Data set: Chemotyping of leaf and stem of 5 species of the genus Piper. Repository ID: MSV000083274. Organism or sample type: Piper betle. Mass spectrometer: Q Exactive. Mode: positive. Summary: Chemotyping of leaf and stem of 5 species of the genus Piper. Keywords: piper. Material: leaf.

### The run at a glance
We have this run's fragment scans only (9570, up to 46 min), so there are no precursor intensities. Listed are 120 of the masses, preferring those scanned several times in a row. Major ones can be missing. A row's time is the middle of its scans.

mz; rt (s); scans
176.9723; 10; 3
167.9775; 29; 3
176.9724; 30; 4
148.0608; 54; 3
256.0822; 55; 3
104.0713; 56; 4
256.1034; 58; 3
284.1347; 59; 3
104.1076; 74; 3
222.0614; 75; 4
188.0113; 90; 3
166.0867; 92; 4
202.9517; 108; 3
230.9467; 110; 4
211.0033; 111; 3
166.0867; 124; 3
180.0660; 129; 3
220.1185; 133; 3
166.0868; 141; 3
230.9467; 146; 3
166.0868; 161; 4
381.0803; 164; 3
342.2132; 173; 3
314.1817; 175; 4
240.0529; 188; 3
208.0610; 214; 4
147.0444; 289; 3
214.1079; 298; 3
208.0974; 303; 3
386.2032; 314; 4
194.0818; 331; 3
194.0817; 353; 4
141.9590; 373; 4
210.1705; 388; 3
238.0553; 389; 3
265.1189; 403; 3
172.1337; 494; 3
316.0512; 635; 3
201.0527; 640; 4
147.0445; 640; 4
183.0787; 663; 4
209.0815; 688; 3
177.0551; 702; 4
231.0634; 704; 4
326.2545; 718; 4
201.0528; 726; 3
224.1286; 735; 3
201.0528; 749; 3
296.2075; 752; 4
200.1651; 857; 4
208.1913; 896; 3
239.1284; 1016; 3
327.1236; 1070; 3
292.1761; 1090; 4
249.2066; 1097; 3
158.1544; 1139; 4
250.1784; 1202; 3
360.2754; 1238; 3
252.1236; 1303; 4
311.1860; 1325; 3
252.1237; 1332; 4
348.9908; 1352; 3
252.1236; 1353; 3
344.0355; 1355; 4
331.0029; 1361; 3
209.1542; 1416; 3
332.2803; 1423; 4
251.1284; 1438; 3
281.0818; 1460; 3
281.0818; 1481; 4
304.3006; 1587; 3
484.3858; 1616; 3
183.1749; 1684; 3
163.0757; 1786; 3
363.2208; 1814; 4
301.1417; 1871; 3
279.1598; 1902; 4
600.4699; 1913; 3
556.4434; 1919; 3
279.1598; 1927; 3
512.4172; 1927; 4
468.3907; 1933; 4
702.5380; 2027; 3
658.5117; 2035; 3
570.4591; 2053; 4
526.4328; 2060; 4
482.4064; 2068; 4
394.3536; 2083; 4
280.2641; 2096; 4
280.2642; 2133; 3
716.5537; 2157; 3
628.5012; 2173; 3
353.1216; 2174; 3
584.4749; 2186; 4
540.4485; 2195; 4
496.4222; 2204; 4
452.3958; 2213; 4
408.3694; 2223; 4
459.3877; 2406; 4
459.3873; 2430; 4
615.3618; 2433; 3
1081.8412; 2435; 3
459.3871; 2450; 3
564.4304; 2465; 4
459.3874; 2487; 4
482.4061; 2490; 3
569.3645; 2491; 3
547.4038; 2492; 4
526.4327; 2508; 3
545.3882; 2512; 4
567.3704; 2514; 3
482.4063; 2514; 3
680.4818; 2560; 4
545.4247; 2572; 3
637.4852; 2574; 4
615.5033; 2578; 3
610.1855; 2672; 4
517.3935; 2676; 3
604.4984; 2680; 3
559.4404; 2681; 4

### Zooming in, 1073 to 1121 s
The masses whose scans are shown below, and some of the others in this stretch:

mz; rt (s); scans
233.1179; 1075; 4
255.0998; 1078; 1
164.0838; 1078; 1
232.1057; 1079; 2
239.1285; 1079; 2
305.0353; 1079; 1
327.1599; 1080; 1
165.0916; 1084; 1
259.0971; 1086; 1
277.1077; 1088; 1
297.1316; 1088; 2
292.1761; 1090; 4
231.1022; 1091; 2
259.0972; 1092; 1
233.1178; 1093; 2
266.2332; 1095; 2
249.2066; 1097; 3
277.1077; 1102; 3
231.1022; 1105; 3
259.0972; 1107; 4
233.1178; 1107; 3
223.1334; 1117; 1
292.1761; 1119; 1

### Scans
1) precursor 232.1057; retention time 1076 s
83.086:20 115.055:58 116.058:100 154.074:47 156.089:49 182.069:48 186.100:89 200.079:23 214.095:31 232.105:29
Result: Composition C14H15O3+; not identified further. The selected precursor is its M+1 isotope peak.

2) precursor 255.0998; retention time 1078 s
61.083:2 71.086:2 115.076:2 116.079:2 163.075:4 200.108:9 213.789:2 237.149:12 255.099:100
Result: Composition C14H16NaO3+; not identified further. This ion alone may not settle the call.

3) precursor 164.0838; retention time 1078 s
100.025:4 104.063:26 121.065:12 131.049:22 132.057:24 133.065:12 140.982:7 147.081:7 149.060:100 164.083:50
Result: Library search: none. Formula: undetermined. Precursor loses CH4O to 132.057, C2H4O2 to 104.063. Small ions: 121.065 C8H9O+.

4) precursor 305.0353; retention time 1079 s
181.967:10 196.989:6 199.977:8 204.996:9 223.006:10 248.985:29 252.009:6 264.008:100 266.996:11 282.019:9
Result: Reads as iron adduct ion (FeC13H15NO4+). Estimated probability 0.83.

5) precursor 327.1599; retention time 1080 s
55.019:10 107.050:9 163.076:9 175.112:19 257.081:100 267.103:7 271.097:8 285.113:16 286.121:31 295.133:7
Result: Composition C20H23O4+; not identified further. Estimated probability 0.99.
Peak formulas, by exact mass: 295.133 C19H19O3+; 286.121 C17H18O4+•; 285.113 C17H17O4+; 271.097 C16H15O4+; 267.103 C17H15O3+; 257.081 C15H13O4+; 175.112 C12H15O+; 163.076 C10H11O2+; 107.050 C7H7O+; 55.019 C3H3O+

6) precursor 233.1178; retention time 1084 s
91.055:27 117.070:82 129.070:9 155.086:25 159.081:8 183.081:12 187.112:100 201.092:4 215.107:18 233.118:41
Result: Dihydrokavain, C14H16O3, [M+H]+, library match (level 2). SMILES COC1=CC(=O)OC(CCc2ccccc2)C1.
Peak formulas, by exact mass: 233.118 C14H17O3+ (precursor); 215.107 C14H15O2+; 201.092 C13H13O2+; 187.112 C13H15O+; 183.081 C13H11O+; 159.081 C11H11O+; 155.086 C12H11+; 129.070 C10H9+; 117.070 C9H9+; 91.055 C7H7+ benzyl/tropylium

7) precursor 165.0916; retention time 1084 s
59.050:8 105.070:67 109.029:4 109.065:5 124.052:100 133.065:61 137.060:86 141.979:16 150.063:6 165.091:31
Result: [M+H]+ of C10H12O2; probably Isoeugenol, CC=Cc1ccc(O)c(OC)c1 or a near isomer. Estimated probability 0.73. Likely class: Phenols.
Candidates, with the chance of each: Isoeugenol, CC=Cc1ccc(O)c(OC)c1 as [M+H]+, p=0.17; 4-(1-hydroxypropyl)-2-methoxyphenol, CCC(O)c1ccc(O)c(OC)c1 as [M+H-H2O]+, p=0.09; 4-[(2S)-2-hydroxypropyl]-2-methoxyphenol, COc1cc(CC(C)O)ccc1O as [M+H-H2O]+, p=0.05; 2-methoxy-5-[(E)-prop-1-enyl]phenol, CC=Cc1ccc(OC)c(O)c1 as [M+H]+, p=0.03; none of these, p=0.66
Peak formulas, by exact mass: 165.091 C10H13O2+ (precursor); 137.060 C8H9O2+; 133.065 C9H9O+; 124.052 C7H8O2+•; 109.065 C7H9O+; 105.070 C8H9+; 59.050 C3H7O+

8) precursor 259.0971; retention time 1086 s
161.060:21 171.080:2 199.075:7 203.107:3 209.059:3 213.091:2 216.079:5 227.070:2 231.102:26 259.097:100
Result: Level 2: Yangonin | C15H14O4 | [M+H]+ | COc1ccc(C=Cc2cc(OC)cc(=O)o2)cc1.
Peak formulas, by exact mass: 259.097 C15H15O4+ (precursor); 231.102 C14H15O3+; 227.070 C14H11O3+; 216.079 C13H12O3+•; 213.091 C14H13O2+; 203.107 C13H15O2+; 199.075 C13H11O2+; 171.080 C12H11O+; 161.060 C10H9O2+

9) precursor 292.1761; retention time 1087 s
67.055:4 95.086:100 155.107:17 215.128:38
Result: Likely formula C13H22O6 ([M+NH4]+, ion C13H26NO6+). Estimated probability 1.00.
Peak formulas, by exact mass: 215.128 C11H19O4+; 155.107 C9H15O2+; 95.086 C7H11+

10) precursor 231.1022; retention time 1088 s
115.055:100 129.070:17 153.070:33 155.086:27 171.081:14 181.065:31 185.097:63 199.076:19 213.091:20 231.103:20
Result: [M+H]+ of Kawain (C14H14O3); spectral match. COC1=CC(=O)OC(C=Cc2ccccc2)C1.
Peak formulas, by exact mass: 231.103 C14H15O3+ (precursor); 213.091 C14H13O2+; 199.076 C13H11O2+; 185.097 C13H13O+; 181.065 C13H9O+; 171.081 C12H11O+; 155.086 C12H11+; 153.070 C12H9+; 129.070 C10H9+; 115.055 C9H7+

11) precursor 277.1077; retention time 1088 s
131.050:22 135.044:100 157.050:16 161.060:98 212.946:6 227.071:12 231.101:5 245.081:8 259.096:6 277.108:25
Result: Putatively 7,8-dihydromethysticin (C15H16O5, [M+H]+): COC1=CC(=O)OC(CCc2ccc3c(c2)OCO3)C1 Isomers are not excluded.
Peak formulas, by exact mass: 277.108 C15H17O5+ (precursor); 259.096 C15H15O4+; 245.081 C14H13O4+; 231.101 C14H15O3+; 227.071 C14H11O3+; 161.060 C10H9O2+; 135.044 C8H7O2+ methylenedioxybenzyl or methoxybenzoyl; 131.050 C9H7O+

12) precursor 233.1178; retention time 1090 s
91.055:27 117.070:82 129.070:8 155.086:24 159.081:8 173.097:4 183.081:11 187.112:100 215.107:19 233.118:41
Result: C14H16O3, seen as [M+H]+. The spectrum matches Dihydrokavain, COC1=CC(=O)OC(CCc2ccccc2)C1 (MSI level 2).
Peak formulas, by exact mass: 233.118 C14H17O3+ (precursor); 215.107 C14H15O2+; 187.112 C13H15O+; 183.081 C13H11O+; 173.097 C12H13O+; 159.081 C11H11O+; 155.086 C12H11+; 129.070 C10H9+; 117.070 C9H9+; 91.055 C7H7+ benzyl/tropylium

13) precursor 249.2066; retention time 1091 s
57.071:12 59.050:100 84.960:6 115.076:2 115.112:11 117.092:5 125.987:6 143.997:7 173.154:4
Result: Composition C13H29O4+; not identified further. Estimated probability 1.00.
Peak formulas, by exact mass: 173.154 C10H21O2+; 117.092 C6H13O2+; 115.112 C7H15O+; 59.050 C3H7O+; 57.071 C4H9+

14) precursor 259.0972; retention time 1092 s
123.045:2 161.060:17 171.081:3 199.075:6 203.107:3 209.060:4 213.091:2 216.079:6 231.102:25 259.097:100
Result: Putatively Yangonin (C15H14O4, [M+H]+): c1cc(C=Cc2cc(OC)cc(=O)o2)ccc1OC.
Peak formulas, by exact mass: 259.097 C15H15O4+ (precursor); 231.102 C14H15O3+; 216.079 C13H12O3+•; 213.091 C14H13O2+; 209.060 C14H9O2+; 203.107 C13H15O2+; 199.075 C13H11O2+; 171.081 C12H11O+; 161.060 C10H9O2+; 123.045 C7H7O2+

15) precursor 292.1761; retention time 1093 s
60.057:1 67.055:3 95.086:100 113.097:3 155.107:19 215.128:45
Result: Likely formula C13H22O6 ([M+NH4]+, ion C13H26NO6+). Estimated probability 1.00.
Peak formulas, by exact mass: 215.128 C11H19O4+; 155.107 C9H15O2+; 95.086 C7H11+

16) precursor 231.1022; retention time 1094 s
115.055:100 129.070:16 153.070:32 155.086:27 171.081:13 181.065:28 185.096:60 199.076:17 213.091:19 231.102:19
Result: Level 2: Kawain | C14H14O3 | [M+H]+ | COC1=CC(=O)OC(C=Cc2ccccc2)C1.
Peak formulas, by exact mass: 231.102 C14H15O3+ (precursor); 213.091 C14H13O2+; 199.076 C13H11O2+; 185.096 C13H13O+; 181.065 C13H9O+; 171.081 C12H11O+; 155.086 C12H11+; 153.070 C12H9+; 129.070 C10H9+; 115.055 C9H7+

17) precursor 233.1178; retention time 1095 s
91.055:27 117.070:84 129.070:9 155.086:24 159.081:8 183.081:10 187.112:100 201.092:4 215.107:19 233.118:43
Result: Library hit: Dihydrokavain; C14H16O3; [M+H]+; O=C1C=C(OC)CC(CCc2ccccc2)O1.
Peak formulas, by exact mass: 233.118 C14H17O3+ (precursor); 215.107 C14H15O2+; 201.092 C13H13O2+; 187.112 C13H15O+; 183.081 C13H11O+; 159.081 C11H11O+; 155.086 C12H11+; 129.070 C10H9+; 117.070 C9H9+; 91.055 C7H7+ benzyl/tropylium

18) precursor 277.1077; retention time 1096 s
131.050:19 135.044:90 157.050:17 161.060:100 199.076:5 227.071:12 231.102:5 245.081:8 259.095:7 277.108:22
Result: Putatively 7,8-dihydromethysticin (C15H16O5, [M+H]+): COC1=CC(=O)OC(CCc2ccc3c(c2)OCO3)C1.
Peak formulas, by exact mass: 277.108 C15H17O5+ (precursor); 245.081 C14H13O4+; 231.102 C14H15O3+; 227.071 C14H11O3+; 199.076 C13H11O2+; 161.060 C10H9O2+; 135.044 C8H7O2+ methylenedioxybenzyl or methoxybenzoyl; 131.050 C9H7O+

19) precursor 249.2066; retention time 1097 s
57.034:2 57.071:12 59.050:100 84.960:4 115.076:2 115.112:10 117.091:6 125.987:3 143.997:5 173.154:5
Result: Composition C13H29O4+; not identified further. Estimated probability 1.00.
Peak formulas, by exact mass: 173.154 C10H21O2+; 117.091 C6H13O2+; 115.112 C7H15O+; 59.050 C3H7O+; 57.071 C4H9+

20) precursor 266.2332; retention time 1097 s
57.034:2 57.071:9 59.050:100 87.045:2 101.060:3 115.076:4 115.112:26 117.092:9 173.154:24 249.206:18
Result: Tentatively Tri(propylene glycol) butyl ether, CCCCOCC(C)OCC(C)OCC(C)O or a related isomer (C13H28O4, [M+NH4]+). Estimated probability 0.56.
Candidates for C13H28O4 [M+NH4]+, with the chance of each: Tri(propylene glycol) butyl ether, CCCCOCC(C)OCC(C)OCC(C)O, p=0.37; 3-[3-(3-butoxypropoxy)propoxy]propan-1-ol, CCCCOCCCOCCCOCCCO, p=0.14; none of these, p=0.49
Peak formulas, by exact mass: 249.206 C13H29O4+; 173.154 C10H21O2+; 117.092 C6H13O2+; 115.112 C7H15O+; 59.050 C3H7O+; 57.071 C4H9+

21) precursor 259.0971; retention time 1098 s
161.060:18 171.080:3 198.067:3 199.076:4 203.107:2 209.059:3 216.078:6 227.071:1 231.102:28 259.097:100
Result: Putatively Yangonin (C15H14O4, [M+H]+): COc1ccc(C=Cc2cc(OC)cc(=O)o2)cc1.
Peak formulas, by exact mass: 259.097 C15H15O4+ (precursor); 231.102 C14H15O3+; 227.071 C14H11O3+; 216.078 C13H12O3+•; 209.059 C14H9O2+; 203.107 C13H15O2+; 199.076 C13H11O2+; 171.080 C12H11O+; 161.060 C10H9O2+

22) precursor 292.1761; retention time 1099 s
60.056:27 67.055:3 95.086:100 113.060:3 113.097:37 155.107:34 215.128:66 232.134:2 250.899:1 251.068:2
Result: Likely formula C13H22O6 ([M+NH4]+, ion C13H26NO6+). Estimated probability 0.97. Likely class: Carboxylic acids and derivatives.
Peak formulas, by exact mass: 215.128 C11H19O4+; 155.107 C9H15O2+; 113.097 C7H13O+; 95.086 C7H11+

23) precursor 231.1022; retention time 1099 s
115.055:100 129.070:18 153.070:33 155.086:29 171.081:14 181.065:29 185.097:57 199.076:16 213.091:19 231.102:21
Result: [M+H]+ of Kawain (C14H14O3); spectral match. COC1=CC(=O)OC(C=Cc2ccccc2)C1.
Peak formulas, by exact mass: 231.102 C14H15O3+ (precursor); 213.091 C14H13O2+; 199.076 C13H11O2+; 185.097 C13H13O+; 181.065 C13H9O+; 171.081 C12H11O+; 155.086 C12H11+; 153.070 C12H9+; 129.070 C10H9+; 115.055 C9H7+

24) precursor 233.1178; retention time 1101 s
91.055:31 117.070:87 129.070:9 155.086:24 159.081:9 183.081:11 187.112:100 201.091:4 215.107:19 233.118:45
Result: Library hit: Dihydrokavain; C14H16O3; [M+H]+; COC1=CC(=O)OC(CCc2ccccc2)C1.
Peak formulas, by exact mass: 233.118 C14H17O3+ (precursor); 215.107 C14H15O2+; 201.091 C13H13O2+; 187.112 C13H15O+; 183.081 C13H11O+; 159.081 C11H11O+; 155.086 C12H11+; 129.070 C10H9+; 117.070 C9H9+; 91.055 C7H7+ benzyl/tropylium

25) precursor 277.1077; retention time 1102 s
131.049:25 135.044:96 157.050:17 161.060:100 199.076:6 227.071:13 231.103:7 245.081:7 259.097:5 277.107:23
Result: C15H16O5, seen as [M+H]+. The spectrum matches 7,8-dihydromethysticin, COC1=CC(=O)OC(CCc2ccc3c(c2)OCO3)C1 (MSI level 2).
Peak formulas, by exact mass: 277.107 C15H17O5+ (precursor); 259.097 C15H15O4+; 245.081 C14H13O4+; 231.103 C14H15O3+; 227.071 C14H11O3+; 199.076 C13H11O2+; 161.060 C10H9O2+; 135.044 C8H7O2+ methylenedioxybenzyl or methoxybenzoyl; 131.049 C9H7O+

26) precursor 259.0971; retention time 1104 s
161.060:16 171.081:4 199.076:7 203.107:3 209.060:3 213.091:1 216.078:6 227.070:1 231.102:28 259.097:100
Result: Putatively Yangonin (C15H14O4, [M+H]+): COc1ccc(C=Cc2cc(OC)cc(=O)o2)cc1.
Peak formulas, by exact mass: 259.097 C15H15O4+ (precursor); 231.102 C14H15O3+; 227.070 C14H11O3+; 216.078 C13H12O3+•; 213.091 C14H13O2+; 209.060 C14H9O2+; 203.107 C13H15O2+; 199.076 C13H11O2+; 171.081 C12H11O+; 161.060 C10H9O2+

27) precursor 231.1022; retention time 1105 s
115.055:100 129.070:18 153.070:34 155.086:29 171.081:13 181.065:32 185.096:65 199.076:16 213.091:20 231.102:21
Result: Neutral formula C14H14O3 ([M+H]+); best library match Kawain, SMILES COC1=CC(=O)OC(C=Cc2ccccc2)C1.
Peak formulas, by exact mass: 231.102 C14H15O3+ (precursor); 213.091 C14H13O2+; 199.076 C13H11O2+; 185.096 C13H13O+; 181.065 C13H9O+; 171.081 C12H11O+; 155.086 C12H11+; 153.070 C12H9+; 129.070 C10H9+; 115.055 C9H7+

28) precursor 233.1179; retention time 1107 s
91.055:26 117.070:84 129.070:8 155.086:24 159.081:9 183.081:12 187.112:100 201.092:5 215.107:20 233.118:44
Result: Dihydrokavain, C14H16O3, [M+H]+, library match (level 2). SMILES COC1=CC(=O)OC(CCc2ccccc2)C1.
Peak formulas, by exact mass: 233.118 C14H17O3+ (precursor); 215.107 C14H15O2+; 201.092 C13H13O2+; 187.112 C13H15O+; 183.081 C13H11O+; 159.081 C11H11O+; 155.086 C12H11+; 129.070 C10H9+; 117.070 C9H9+; 91.055 C7H7+ benzyl/tropylium

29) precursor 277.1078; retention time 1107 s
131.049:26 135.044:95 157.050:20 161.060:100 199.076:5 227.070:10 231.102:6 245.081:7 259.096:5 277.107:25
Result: C15H16O5, seen as [M+H]+. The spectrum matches 7,8-dihydromethysticin, COC1=CC(=O)OC(CCc2ccc3c(c2)OCO3)C1 (MSI level 2).
Peak formulas, by exact mass: 277.107 C15H17O5+ (precursor); 245.081 C14H13O4+; 231.102 C14H15O3+; 227.070 C14H11O3+; 199.076 C13H11O2+; 161.060 C10H9O2+; 135.044 C8H7O2+ methylenedioxybenzyl or methoxybenzoyl; 131.049 C9H7O+

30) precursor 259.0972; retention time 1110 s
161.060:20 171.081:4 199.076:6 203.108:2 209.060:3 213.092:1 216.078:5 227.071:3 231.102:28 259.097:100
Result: [M+H]+, C15H14O4, COc1ccc(C=Cc2cc(OC)cc(=O)o2)cc1, Yangonin [level 2].
Peak formulas, by exact mass: 259.097 C15H15O4+ (precursor); 231.102 C14H15O3+; 227.071 C14H11O3+; 216.078 C13H12O3+•; 213.092 C14H13O2+; 209.060 C14H9O2+; 203.108 C13H15O2+; 199.076 C13H11O2+; 171.081 C12H11O+; 161.060 C10H9O2+

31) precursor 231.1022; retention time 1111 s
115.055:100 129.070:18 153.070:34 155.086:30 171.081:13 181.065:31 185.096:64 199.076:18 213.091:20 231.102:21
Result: Neutral formula C14H14O3 ([M+H]+); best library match Kawain, SMILES COC1=CC(=O)OC(C=Cc2ccccc2)C1.
Peak formulas, by exact mass: 231.102 C14H15O3+ (precursor); 213.091 C14H13O2+; 199.076 C13H11O2+; 185.096 C13H13O+; 181.065 C13H9O+; 171.081 C12H11O+; 155.086 C12H11+; 153.070 C12H9+; 129.070 C10H9+; 115.055 C9H7+

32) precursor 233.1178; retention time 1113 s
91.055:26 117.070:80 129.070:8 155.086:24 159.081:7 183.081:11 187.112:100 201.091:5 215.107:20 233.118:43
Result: [M+H]+ of Dihydrokavain (C14H16O3); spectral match. COC1=CC(=O)OC(CCc2ccccc2)C1.
Peak formulas, by exact mass: 233.118 C14H17O3+ (precursor); 215.107 C14H15O2+; 201.091 C13H13O2+; 187.112 C13H15O+; 183.081 C13H11O+; 159.081 C11H11O+; 155.086 C12H11+; 129.070 C10H9+; 117.070 C9H9+; 91.055 C7H7+ benzyl/tropylium

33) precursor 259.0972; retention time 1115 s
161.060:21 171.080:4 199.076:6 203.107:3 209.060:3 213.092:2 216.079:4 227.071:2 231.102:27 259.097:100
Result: Yangonin, C15H14O4, [M+H]+, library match (level 2). SMILES COc1ccc(C=Cc2cc(OC)cc(=O)o2)cc1.
Peak formulas, by exact mass: 259.097 C15H15O4+ (precursor); 231.102 C14H15O3+; 227.071 C14H11O3+; 216.079 C13H12O3+•; 213.092 C14H13O2+; 209.060 C14H9O2+; 203.107 C13H15O2+; 199.076 C13H11O2+; 171.080 C12H11O+; 161.060 C10H9O2+

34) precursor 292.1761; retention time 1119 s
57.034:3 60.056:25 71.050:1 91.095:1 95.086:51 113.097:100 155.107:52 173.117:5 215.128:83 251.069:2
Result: Composition C13H26NO6+; not identified further. Estimated probability 1.00. Likely class: Carboxylic acids and derivatives.
Peak formulas, by exact mass: 215.128 C11H19O4+; 173.117 C9H17O3+; 155.107 C9H15O2+; 113.097 C7H13O+; 95.086 C7H11+

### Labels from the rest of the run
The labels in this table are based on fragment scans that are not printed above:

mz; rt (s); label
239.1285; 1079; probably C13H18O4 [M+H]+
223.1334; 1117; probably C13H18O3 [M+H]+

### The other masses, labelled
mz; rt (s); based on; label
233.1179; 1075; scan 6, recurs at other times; putatively Dihydrokavain, C14H16O3 [M+H]+ (perhaps background, or a peak's tail)
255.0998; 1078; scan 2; probably C14H16NaO3+
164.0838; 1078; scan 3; unlabelled
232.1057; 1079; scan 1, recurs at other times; perhaps an isotope peak of C14H15O3+ (perhaps background, or a peak's tail)
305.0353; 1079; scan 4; probably an iron adduct ion
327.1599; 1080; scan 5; C20H23O4+
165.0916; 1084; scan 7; likely Isoeugenol or an isomer, C10H12O2 [M+H]+
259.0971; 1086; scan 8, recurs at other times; putatively Yangonin, C15H14O4 [M+H]+ (perhaps background, or a peak's tail)
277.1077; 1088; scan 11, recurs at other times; putatively 7,8-dihydromethysticin, C15H16O5 [M+H]+ (perhaps background, or a peak's tail)
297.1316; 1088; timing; probably [M+Na]+ of the molecule that gives 292.1761 (C13H22O6)
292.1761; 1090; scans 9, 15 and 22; probably C13H22O6 [M+NH4]+
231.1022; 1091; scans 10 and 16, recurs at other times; putatively Kawain, C14H14O3 [M+H]+ (perhaps background, or a peak's tail)
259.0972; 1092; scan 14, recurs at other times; putatively Yangonin, C15H14O4 [M+H]+ (perhaps background, or a peak's tail)
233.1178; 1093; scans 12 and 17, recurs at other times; putatively Dihydrokavain, C14H16O3 [M+H]+ (perhaps background, or a peak's tail)
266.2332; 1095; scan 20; tentatively Tri(propylene glycol) butyl ether or an isomer, C13H28O4 [M+NH4]+, usually a lab contaminant
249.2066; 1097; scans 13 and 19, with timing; probably [M+H]+ of the molecule that gives 266.2332 (tentatively Tri(propylene glycol) butyl ether or an isomer), usually a lab contaminant
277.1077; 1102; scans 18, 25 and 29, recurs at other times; putatively 7,8-dihydromethysticin, C15H16O5 [M+H]+ (perhaps background, or a peak's tail)
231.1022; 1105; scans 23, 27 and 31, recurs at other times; putatively Kawain, C14H14O3 [M+H]+ (perhaps background, or a peak's tail)
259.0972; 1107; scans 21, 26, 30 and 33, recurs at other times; putatively Yangonin, C15H14O4 [M+H]+ (perhaps background, or a peak's tail)
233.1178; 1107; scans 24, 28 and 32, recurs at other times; putatively Dihydrokavain, C14H16O3 [M+H]+ (perhaps background, or a peak's tail)
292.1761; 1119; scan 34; C13H26NO6+

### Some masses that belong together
- At 1090 s, 2 masses probably come from one molecule, C13H22O6: 292.1761 [M+NH4]+ and 297.1316 [M+Na]+.
- At 1095 s, 2 masses probably come from one molecule, tentatively Tri(propylene glycol) butyl ether or an isomer (C13H28O4), usually a lab contaminant: 266.2332 [M+NH4]+ and 249.2066 [M+H]+.